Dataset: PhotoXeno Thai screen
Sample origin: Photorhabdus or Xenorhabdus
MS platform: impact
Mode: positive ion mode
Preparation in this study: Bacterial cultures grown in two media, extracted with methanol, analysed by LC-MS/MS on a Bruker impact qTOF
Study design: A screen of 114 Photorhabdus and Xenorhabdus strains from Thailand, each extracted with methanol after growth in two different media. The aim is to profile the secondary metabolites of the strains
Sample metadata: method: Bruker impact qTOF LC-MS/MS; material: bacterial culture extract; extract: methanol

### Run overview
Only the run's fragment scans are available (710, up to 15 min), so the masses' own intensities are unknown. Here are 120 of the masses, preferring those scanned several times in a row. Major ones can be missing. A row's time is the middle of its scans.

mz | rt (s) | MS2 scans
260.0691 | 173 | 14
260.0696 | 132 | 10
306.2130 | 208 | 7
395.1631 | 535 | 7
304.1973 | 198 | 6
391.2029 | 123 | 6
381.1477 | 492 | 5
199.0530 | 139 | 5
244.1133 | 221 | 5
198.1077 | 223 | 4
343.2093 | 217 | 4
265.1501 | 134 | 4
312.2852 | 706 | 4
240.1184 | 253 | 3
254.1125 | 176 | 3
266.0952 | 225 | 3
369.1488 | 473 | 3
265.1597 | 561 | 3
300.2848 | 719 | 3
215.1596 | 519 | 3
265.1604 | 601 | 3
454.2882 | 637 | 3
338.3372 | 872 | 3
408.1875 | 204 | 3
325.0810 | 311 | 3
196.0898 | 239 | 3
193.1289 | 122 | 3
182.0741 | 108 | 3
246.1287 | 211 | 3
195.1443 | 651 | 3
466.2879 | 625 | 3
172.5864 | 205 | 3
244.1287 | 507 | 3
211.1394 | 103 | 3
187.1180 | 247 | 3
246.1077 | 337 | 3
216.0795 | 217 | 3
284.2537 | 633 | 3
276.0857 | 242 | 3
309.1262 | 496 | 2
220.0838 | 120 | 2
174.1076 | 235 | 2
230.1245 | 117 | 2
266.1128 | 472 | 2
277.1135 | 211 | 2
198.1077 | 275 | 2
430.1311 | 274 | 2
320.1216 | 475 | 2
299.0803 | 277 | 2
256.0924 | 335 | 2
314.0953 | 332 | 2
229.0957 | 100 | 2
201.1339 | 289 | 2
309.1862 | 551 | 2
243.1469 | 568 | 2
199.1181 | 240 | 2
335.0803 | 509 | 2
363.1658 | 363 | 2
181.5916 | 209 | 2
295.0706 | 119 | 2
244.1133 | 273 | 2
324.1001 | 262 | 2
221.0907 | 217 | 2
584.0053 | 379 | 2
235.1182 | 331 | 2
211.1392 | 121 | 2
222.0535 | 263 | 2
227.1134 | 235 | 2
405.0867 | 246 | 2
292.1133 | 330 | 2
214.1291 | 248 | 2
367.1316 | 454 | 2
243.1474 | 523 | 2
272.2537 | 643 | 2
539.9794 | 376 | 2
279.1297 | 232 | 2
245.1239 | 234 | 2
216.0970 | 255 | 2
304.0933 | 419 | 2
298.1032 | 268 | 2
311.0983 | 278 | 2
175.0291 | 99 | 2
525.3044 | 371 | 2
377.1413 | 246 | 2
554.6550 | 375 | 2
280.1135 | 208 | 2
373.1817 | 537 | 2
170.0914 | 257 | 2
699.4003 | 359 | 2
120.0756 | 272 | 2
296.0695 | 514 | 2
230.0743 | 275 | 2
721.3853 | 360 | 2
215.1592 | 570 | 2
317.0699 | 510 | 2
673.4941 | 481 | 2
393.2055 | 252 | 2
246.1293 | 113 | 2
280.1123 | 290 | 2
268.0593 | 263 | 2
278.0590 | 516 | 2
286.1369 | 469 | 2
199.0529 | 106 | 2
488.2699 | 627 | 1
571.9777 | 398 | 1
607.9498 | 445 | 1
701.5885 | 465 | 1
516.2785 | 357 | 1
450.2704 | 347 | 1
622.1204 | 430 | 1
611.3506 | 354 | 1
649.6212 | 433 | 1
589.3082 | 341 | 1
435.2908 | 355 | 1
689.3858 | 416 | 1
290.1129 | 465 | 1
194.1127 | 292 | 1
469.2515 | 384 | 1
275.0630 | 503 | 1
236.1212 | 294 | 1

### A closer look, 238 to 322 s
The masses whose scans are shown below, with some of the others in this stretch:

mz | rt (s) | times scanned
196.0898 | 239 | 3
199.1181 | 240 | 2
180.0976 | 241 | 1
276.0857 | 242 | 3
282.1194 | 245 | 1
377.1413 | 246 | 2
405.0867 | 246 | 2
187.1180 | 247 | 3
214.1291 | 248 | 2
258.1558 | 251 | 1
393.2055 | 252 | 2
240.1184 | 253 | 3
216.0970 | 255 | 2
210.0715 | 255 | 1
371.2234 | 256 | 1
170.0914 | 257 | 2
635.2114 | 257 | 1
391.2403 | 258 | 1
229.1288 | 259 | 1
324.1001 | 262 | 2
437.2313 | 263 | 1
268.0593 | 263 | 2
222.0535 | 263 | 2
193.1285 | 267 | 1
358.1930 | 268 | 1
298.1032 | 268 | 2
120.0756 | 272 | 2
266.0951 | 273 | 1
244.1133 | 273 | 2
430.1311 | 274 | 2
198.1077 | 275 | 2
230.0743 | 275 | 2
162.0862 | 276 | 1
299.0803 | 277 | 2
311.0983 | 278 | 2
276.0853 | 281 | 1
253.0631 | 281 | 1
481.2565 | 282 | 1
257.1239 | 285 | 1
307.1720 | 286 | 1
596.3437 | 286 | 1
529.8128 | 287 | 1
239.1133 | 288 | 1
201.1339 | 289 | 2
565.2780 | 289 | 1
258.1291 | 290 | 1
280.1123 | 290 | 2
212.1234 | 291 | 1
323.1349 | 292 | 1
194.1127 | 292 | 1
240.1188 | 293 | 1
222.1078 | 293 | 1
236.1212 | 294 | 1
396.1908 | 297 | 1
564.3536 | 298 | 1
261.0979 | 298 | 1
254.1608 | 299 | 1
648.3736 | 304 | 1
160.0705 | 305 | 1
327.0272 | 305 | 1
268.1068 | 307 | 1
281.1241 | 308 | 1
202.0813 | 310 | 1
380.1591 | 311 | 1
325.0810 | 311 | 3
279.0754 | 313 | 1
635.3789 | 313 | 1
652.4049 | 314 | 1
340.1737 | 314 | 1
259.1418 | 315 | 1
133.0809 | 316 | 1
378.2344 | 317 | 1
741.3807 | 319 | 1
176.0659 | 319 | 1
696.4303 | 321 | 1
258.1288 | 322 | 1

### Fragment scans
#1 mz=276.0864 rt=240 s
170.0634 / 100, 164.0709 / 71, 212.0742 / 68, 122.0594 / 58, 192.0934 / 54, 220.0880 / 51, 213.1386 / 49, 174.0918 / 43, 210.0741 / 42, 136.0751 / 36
Tentative formulas, best first: C11H18NO5S+ 0.08. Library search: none.

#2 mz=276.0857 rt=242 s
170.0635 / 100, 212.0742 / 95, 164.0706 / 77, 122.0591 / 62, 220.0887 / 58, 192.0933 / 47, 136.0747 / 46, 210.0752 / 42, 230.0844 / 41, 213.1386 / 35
No confident formula. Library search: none.

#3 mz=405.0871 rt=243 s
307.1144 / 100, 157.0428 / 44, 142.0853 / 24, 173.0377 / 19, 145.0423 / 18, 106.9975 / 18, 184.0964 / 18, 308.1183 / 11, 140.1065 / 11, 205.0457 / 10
Likely CSSCCNC(=O)CCNC(=O)C(O)C(C)(C)COP(=O)(O)O (C12H25N2O7PS2, [M+H]+). Confidence 0.72.
Peak assignments: 307.1144 = C12H23N2O3S2+ from *CC(C)(C)C(O)C(=O)NCCC(=O)NCCSSC; 184.0964 = C9H14NO3+; 142.0853 = C7H12NO2+; 140.1065 = C8H14NO+
Chance of each structure for C12H25N2O7PS2 [M+H]+: CSSCCNC(=O)CCNC(=O)C(O)C(C)(C)COP(=O)(O)O (0.72); none of these (0.28)

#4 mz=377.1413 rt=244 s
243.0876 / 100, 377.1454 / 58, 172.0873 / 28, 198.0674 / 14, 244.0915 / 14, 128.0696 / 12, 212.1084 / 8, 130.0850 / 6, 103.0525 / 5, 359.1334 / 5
Likely Riboflavin, Cc1cc2nc3c(=O)[nH]c(=O)nc-3n(CC(O)C(O)C(O)CO)c2cc1C (C17H20N4O6, [M+H]+). Confidence 0.89. Class: Pteridines and derivatives.
Peak assignments: 377.1454 = precursor; 359.1334 = C17H19N4O5+ loss of H2O; 130.0850 = C6H12NO2+; 128.0696 = C6H10NO2+; 103.0525 = C8H7+
Chance of each structure for C17H20N4O6 [M+H]+: Riboflavin, Cc1cc2nc3c(=O)[nH]c(=O)nc-3n(CC(O)C(O)C(O)CO)c2cc1C (0.89); none of these (0.11)

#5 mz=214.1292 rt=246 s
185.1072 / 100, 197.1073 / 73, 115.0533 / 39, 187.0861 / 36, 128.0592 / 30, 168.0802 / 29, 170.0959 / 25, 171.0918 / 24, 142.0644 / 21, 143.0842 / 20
No confident formula. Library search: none.

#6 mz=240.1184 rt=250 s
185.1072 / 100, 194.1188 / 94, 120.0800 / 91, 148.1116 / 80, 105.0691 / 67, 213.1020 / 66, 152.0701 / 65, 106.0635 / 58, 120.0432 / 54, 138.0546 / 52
C12H18NO4+; most likely C12H17NO4 as [M+H]+. No structure assigned. A better scan would help confirm this. Confidence 0.86.
Peak assignments: 152.0701 = C8H10NO2+ loss of C4H8O2; 148.1116 = C10H14N+ loss of C2H4O4; 138.0546 = C7H8NO2+; 120.0800 = C8H10N+; 120.0432 = C7H6NO+; 106.0635 = C7H8N+; 105.0691 = C8H9+
Chance of each structure for C12H17NO4 [M+H]+: CC1=C(C(=O)O)C(C(C)C)C(C(=O)O)=C(C)N1 (0.13); CCCC1C(C(=O)O)=C(C)NC(C)=C1C(=O)O (0.08); none of these (0.79)

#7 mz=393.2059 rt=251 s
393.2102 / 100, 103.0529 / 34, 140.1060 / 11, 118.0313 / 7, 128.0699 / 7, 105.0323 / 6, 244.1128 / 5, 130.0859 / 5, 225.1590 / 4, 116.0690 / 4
Low-mass fragments fit 116.0690 C5H10NO2+. No confident formula. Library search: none.

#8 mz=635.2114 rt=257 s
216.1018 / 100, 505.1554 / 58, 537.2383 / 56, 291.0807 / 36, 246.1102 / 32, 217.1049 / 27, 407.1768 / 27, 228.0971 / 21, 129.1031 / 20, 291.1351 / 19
Mass differences fit H3PO4 to 537.2383. Low-mass fragments fit 129.1031 C6H13N2O+. No confident formula. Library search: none.

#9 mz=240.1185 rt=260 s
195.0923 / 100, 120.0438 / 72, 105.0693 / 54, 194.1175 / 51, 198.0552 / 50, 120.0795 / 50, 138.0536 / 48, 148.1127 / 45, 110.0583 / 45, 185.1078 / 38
Best ion formula, uncertain: C12H18NO4+. A better scan would help confirm this. Confidence 0.51.
Peak assignments: 194.1175 = C11H16NO2+ loss of CH2O2; 148.1127 = C10H14N+ loss of C2H4O4; 138.0536 = C7H8NO2+; 120.0795 = C8H10N+; 120.0438 = C7H6NO+; 110.0583 = C6H8NO+; 105.0693 = C8H9+
Chance of each structure for C12H17NO4 [M+H]+: CC1=C(C(=O)O)C(C(C)C)C(C(=O)O)=C(C)N1 (0.07); CCCC1C(C(=O)O)=C(C)NC(C)=C1C(=O)O (0.05); none of these (0.88)

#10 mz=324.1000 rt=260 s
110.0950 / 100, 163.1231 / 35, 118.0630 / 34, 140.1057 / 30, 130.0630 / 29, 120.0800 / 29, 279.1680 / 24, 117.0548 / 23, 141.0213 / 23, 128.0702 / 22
Tentative formulas, best first: C14H18N3O4S+ 0.42. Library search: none.

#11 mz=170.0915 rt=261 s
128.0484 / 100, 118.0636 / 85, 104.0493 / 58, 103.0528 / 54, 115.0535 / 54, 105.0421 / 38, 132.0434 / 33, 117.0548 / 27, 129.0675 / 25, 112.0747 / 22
Best ion formula, uncertain: C7H12N3O2+. A better scan would help confirm this. Much of the strong signal is not assigned to this ion.

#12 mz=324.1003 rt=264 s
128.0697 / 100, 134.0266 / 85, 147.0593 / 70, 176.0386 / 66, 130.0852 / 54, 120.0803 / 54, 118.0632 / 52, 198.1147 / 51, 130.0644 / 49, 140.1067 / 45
Tentative formulas, best first: C14H18N3O4S+ 0.31. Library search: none.

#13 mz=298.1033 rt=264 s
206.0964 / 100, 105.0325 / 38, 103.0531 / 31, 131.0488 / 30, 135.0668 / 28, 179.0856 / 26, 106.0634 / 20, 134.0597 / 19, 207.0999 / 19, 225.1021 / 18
Tentative formulas, best first: C17H16NO4+ 0.46. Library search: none.

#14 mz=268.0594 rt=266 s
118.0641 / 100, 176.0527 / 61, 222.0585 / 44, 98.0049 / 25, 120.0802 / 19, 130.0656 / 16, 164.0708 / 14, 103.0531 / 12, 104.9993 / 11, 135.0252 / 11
Tentative formulas, best first: C12H14NO4S+ 0.19. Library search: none.

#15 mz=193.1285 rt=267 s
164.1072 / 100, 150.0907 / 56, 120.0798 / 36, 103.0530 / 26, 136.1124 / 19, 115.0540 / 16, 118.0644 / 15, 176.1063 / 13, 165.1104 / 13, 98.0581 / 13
No confident formula. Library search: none.

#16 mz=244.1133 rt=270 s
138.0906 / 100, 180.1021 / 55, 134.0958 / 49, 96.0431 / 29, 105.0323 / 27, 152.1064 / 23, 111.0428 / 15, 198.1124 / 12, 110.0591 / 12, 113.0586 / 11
C11H18NO5+; most likely C11H17NO5 as [M+H]+. No structure assigned. A better scan would help confirm this. Confidence 0.78.
Peak assignments: 198.1124 = C10H16NO3+ loss of CH2O2; 180.1021 = C10H14NO2+ loss of CH2O2 + H2O; 152.1064 = C9H14NO+ loss of C2H4O4; 138.0906 = C8H12NO+; 134.0958 = C9H12N+; 113.0586 = C6H9O2+; 111.0428 = C6H7O2+; 110.0591 = C6H8NO+; 105.0323 = C7H5O+; 96.0431 = C5H6NO+

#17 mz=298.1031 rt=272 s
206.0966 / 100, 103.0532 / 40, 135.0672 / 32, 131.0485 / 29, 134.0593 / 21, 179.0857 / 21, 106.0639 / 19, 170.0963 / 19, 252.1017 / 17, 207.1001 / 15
Best ion formula, uncertain: C15H17NNaO4+. This ion alone may not settle the call. Confidence 0.51.
Peak assignments: 206.0966 = C15H12N+; 179.0857 = C14H11+; 170.0963 = C12H12N+; 134.0593 = C8H8NO+; 131.0485 = C9H7O+; 103.0532 = C8H7+

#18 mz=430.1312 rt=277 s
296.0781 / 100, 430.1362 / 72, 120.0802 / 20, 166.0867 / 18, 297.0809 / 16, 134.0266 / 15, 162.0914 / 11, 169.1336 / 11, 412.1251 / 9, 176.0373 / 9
Likely O=c1[nH]c(=O)c2nc(-c3c[nH]c4ccccc34)c(=O)n(CC(O)C(O)C(O)CO)c2[nH]1 (C19H19N5O7, [M+H]+). Confidence 0.71. Class: Pteridines and derivatives.
Peak assignments: 430.1362 = precursor; 412.1251 = C19H18N5O6+ loss of H2O; 166.0867 = C9H12NO2+; 162.0914 = C10H12NO+; 120.0802 = C8H10N+
Chance of each structure for C19H19N5O7 [M+H]+: O=c1[nH]c(=O)c2nc(-c3c[nH]c4ccccc34)c(=O)n(CC(O)C(O)C(O)CO)c2[nH]1 (0.71); none of these (0.29)

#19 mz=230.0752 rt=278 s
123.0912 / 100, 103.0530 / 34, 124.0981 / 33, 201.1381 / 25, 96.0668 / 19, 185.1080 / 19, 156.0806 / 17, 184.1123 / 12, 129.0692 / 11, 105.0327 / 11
Tentative formulas, best first: C12H12N3S+ 0.13. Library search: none.

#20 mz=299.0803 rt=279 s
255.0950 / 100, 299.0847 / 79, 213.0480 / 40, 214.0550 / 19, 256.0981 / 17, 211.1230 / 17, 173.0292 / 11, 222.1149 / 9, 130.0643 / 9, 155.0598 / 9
Best ion formula, uncertain: C16H15N2O2S+. Confidence 0.72.
Peak assignments: 299.0847 = precursor; 255.0950 = C15H15N2S+ loss of CO2; 213.0480 = C12H9N2S+ loss of C4H6O2; 211.1230 = C14H15N2+ loss of C2O2S; 155.0598 = C10H7N2+; 130.0643 = C9H8N+

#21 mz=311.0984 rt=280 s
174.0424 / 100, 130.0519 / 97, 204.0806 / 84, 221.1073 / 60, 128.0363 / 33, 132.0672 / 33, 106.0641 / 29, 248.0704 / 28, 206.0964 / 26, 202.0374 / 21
Tentative formulas, best first: C17H15N2O4+ 0.09. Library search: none.

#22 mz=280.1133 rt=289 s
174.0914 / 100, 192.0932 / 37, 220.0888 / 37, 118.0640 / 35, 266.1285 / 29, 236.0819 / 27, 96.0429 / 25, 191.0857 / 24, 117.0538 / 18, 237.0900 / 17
Ion formula C12H19NNaO5+; adduct and structure open. This ion alone may not settle the call. Confidence 0.97.
Peak assignments: 174.0914 = C11H12NO+; 118.0640 = C8H8N+; 117.0538 = C5H9O3+

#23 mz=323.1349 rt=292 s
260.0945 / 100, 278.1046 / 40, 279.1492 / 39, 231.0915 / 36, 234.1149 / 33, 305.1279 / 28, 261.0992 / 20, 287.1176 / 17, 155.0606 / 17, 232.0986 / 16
Tentative formulas, best first: C19H19N2O3+ 0.67. Top candidate: [M+H]+ of C19H18N2O3. Under C19H19N2O3+: fragments: 305.1279 C19H17N2O2+, 287.1176 C19H15N2O+, 279.1492 C18H19N2O+, 231.0915 C16H11N2+, 155.0606 C10H7N2+. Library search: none.

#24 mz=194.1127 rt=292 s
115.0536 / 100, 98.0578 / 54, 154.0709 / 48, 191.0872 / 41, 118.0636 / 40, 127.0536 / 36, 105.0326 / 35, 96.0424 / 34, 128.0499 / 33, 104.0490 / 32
No confident formula. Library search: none.

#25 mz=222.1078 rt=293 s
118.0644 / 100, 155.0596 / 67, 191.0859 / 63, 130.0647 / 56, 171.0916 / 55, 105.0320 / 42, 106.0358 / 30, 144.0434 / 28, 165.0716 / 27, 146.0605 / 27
No confident formula. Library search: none.

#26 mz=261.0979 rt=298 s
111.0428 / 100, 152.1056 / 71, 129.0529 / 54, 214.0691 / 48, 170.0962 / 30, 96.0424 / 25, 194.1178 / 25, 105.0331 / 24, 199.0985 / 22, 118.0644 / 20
Tentative formulas, best first: C10H18N2O4P+ 0.13. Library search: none.

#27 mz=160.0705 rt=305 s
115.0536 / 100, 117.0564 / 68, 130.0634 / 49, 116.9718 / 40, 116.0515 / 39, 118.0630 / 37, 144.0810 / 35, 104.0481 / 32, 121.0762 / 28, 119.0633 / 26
No confident formula. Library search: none.

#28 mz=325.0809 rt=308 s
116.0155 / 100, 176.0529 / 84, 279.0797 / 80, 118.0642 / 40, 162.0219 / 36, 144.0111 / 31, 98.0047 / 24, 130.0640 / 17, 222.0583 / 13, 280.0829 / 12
No confident formula. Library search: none.

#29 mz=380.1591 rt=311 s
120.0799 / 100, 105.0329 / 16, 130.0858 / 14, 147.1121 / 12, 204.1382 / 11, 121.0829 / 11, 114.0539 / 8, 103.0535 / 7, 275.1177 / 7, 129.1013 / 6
Tentative formulas, best first: C21H22N3O4+ 0.33. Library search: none.

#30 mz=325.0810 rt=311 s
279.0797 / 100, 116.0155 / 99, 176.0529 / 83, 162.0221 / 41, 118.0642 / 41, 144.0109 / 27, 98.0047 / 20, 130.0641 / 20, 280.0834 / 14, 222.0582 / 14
Tentative formulas, best first: C14H17N2O5S+ 0.10. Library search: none.

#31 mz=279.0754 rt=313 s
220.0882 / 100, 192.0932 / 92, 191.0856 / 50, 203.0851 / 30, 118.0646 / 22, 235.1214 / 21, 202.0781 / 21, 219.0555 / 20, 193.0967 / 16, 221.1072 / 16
Mass differences fit C2H4O2 to 219.0555. No confident formula. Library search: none.

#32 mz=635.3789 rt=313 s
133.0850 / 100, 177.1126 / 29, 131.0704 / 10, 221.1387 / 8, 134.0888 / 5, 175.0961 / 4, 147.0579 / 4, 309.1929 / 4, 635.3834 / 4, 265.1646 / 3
[M+H]+ of C28H58O15; best candidate, uncertain: HO-PEG14-OH, OCCOCCOCCOCCOCCOCCOCCOCCOCCOCCOCCOCCOCCOCCO. Confidence 0.57. Class: Organooxygen compounds.
Peak assignments: 635.3834 = precursor; 221.1387 = C10H21O5+; 177.1126 = C8H17O4+; 175.0961 = C8H15O4+; 133.0850 = C6H13O3+; 131.0704 = C6H11O3+
Chance of each structure for C28H58O15 [M+H]+: HO-PEG14-OH, OCCOCCOCCOCCOCCOCCOCCOCCOCCOCCOCCOCCOCCOCCO (0.57); none of these (0.43)

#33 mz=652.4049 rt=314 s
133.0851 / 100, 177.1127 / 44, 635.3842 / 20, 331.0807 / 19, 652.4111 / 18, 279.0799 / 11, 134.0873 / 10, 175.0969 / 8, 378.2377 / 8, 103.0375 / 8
Elutes with scan 32, and together they fit one molecule, C28H58O15, as [M+H]+ there and [M+NH4]+ here. Likely HO-PEG14-OH, OCCOCCOCCOCCOCCOCCOCCOCCOCCOCCOCCOCCOCCOCCO (C28H58O15, [M+NH4]+). Confidence 0.76.
Peak assignments: 652.4111 = precursor; 635.3842 = C28H59O15+ loss of NH3; 177.1127 = C8H17O4+ from *CCOCCOCCOCCO; 175.0969 = C8H15O4+; 133.0851 = C6H13O3+ from *CCOCCOCCO; 103.0375 = C4H7O3+
Chance of each structure for C28H58O15 [M+NH4]+: HO-PEG14-OH, OCCOCCOCCOCCOCCOCCOCCOCCOCCOCCOCCOCCOCCOCCO (0.76); none of these (0.24)

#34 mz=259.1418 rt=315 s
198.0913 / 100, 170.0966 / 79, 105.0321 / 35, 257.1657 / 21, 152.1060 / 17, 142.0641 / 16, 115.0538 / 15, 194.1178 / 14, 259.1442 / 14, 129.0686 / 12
Tentative formulas, best first: C15H19N2O2+ 0.67. Top candidate: [M+H]+ of C15H18N2O2. Under C15H19N2O2+: peaks explained: 198.0913 C13H12NO+, 194.1178 C11H16NO2+, 170.0966 C12H12N+, 152.1060 C9H14NO+, 142.0641 C10H8N+, 129.0686 C10H9+, 115.0538 C9H7+, 105.0321 C7H5O+. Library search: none.

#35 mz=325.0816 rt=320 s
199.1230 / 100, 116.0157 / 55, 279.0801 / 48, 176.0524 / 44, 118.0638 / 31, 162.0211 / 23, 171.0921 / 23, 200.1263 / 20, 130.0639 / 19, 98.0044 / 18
Tentative formulas, best first: C14H17N2O5S+ 0.15. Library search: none.

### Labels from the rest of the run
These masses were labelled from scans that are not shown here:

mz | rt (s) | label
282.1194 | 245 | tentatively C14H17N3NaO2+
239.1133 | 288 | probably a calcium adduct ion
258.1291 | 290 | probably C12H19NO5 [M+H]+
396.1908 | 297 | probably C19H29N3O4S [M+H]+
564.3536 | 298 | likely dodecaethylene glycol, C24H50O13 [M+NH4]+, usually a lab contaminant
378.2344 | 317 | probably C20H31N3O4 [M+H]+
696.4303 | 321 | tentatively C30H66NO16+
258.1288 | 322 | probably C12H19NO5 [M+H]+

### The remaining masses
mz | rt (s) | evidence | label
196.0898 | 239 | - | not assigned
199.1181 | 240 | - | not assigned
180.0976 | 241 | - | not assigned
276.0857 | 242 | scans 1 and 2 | not assigned
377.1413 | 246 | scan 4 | likely Riboflavin, C17H20N4O6 [M+H]+
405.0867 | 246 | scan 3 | likely CSSCCNC(=O)CCNC(=O)C(O)C(C)(C)COP(=O)(O)O, C12H25N2O7PS2 [M+H]+
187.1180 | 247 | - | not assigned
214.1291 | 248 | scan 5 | not assigned
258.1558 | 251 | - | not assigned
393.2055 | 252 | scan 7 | not assigned
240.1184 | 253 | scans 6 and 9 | probably C12H17NO4 [M+H]+
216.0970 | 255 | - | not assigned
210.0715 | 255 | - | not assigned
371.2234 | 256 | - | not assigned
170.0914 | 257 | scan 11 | tentatively C7H12N3O2+ (the spectrum may be mixed)
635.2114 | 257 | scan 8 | not assigned
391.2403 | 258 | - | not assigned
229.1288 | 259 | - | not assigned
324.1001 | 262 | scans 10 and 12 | not assigned
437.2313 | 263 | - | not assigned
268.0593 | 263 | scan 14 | not assigned
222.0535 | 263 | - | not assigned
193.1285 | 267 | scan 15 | not assigned
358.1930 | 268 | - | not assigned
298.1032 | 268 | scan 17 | tentatively C15H17NNaO4+
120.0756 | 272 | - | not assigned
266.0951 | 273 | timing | probably [M+Na]+ of the molecule that gives 244.1133 (C11H17NO5)
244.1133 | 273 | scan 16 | probably C11H17NO5 [M+H]+
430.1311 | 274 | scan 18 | likely O=c1[nH]c(=O)c2nc(-c3c[nH]c4ccccc34)c(=O)n(CC(O)C(O)C(O)CO)c2[nH]1, C19H19N5O7 [M+H]+
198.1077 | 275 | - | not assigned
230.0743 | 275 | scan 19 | not assigned
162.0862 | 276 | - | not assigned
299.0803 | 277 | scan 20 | tentatively C16H15N2O2S+
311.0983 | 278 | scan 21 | not assigned
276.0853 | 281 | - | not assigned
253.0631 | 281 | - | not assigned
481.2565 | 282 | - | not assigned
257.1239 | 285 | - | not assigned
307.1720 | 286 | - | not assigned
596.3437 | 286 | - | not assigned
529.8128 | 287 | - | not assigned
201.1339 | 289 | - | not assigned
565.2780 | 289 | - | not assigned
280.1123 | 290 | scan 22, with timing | probably [M+Na]+ of the molecule that gives 258.1291 (C12H19NO5)
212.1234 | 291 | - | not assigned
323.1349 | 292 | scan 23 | not assigned
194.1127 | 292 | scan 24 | not assigned
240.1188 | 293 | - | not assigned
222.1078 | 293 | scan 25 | not assigned
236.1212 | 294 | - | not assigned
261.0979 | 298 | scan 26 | not assigned
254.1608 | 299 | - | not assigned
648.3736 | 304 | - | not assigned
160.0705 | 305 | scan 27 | not assigned
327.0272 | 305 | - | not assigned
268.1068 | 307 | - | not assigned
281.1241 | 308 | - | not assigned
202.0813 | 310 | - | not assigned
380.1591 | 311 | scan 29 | not assigned
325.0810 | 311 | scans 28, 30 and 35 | not assigned
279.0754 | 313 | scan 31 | not assigned
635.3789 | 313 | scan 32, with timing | probably [M+H]+ of the molecule that gives 652.4049 (likely HO-PEG14-OH), usually a lab contaminant
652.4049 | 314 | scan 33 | likely HO-PEG14-OH, C28H58O15 [M+NH4]+, usually a lab contaminant
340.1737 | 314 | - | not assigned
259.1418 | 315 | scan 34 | not assigned
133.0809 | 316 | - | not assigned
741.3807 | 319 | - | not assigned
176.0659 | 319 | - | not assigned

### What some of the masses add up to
- At 273 s, 2 masses probably come from one molecule, C11H17NO5: 244.1133 [M+H]+ and 266.0951 [M+Na]+.
- At 290 s, 2 masses probably come from one molecule, C12H19NO5: 258.1291 [M+H]+ and 280.1123 [M+Na]+.
- At 314 s, 2 masses probably come from one molecule, likely HO-PEG14-OH (C28H58O15), usually a lab contaminant: 652.4049 [M+NH4]+ and 635.3789 [M+H]+.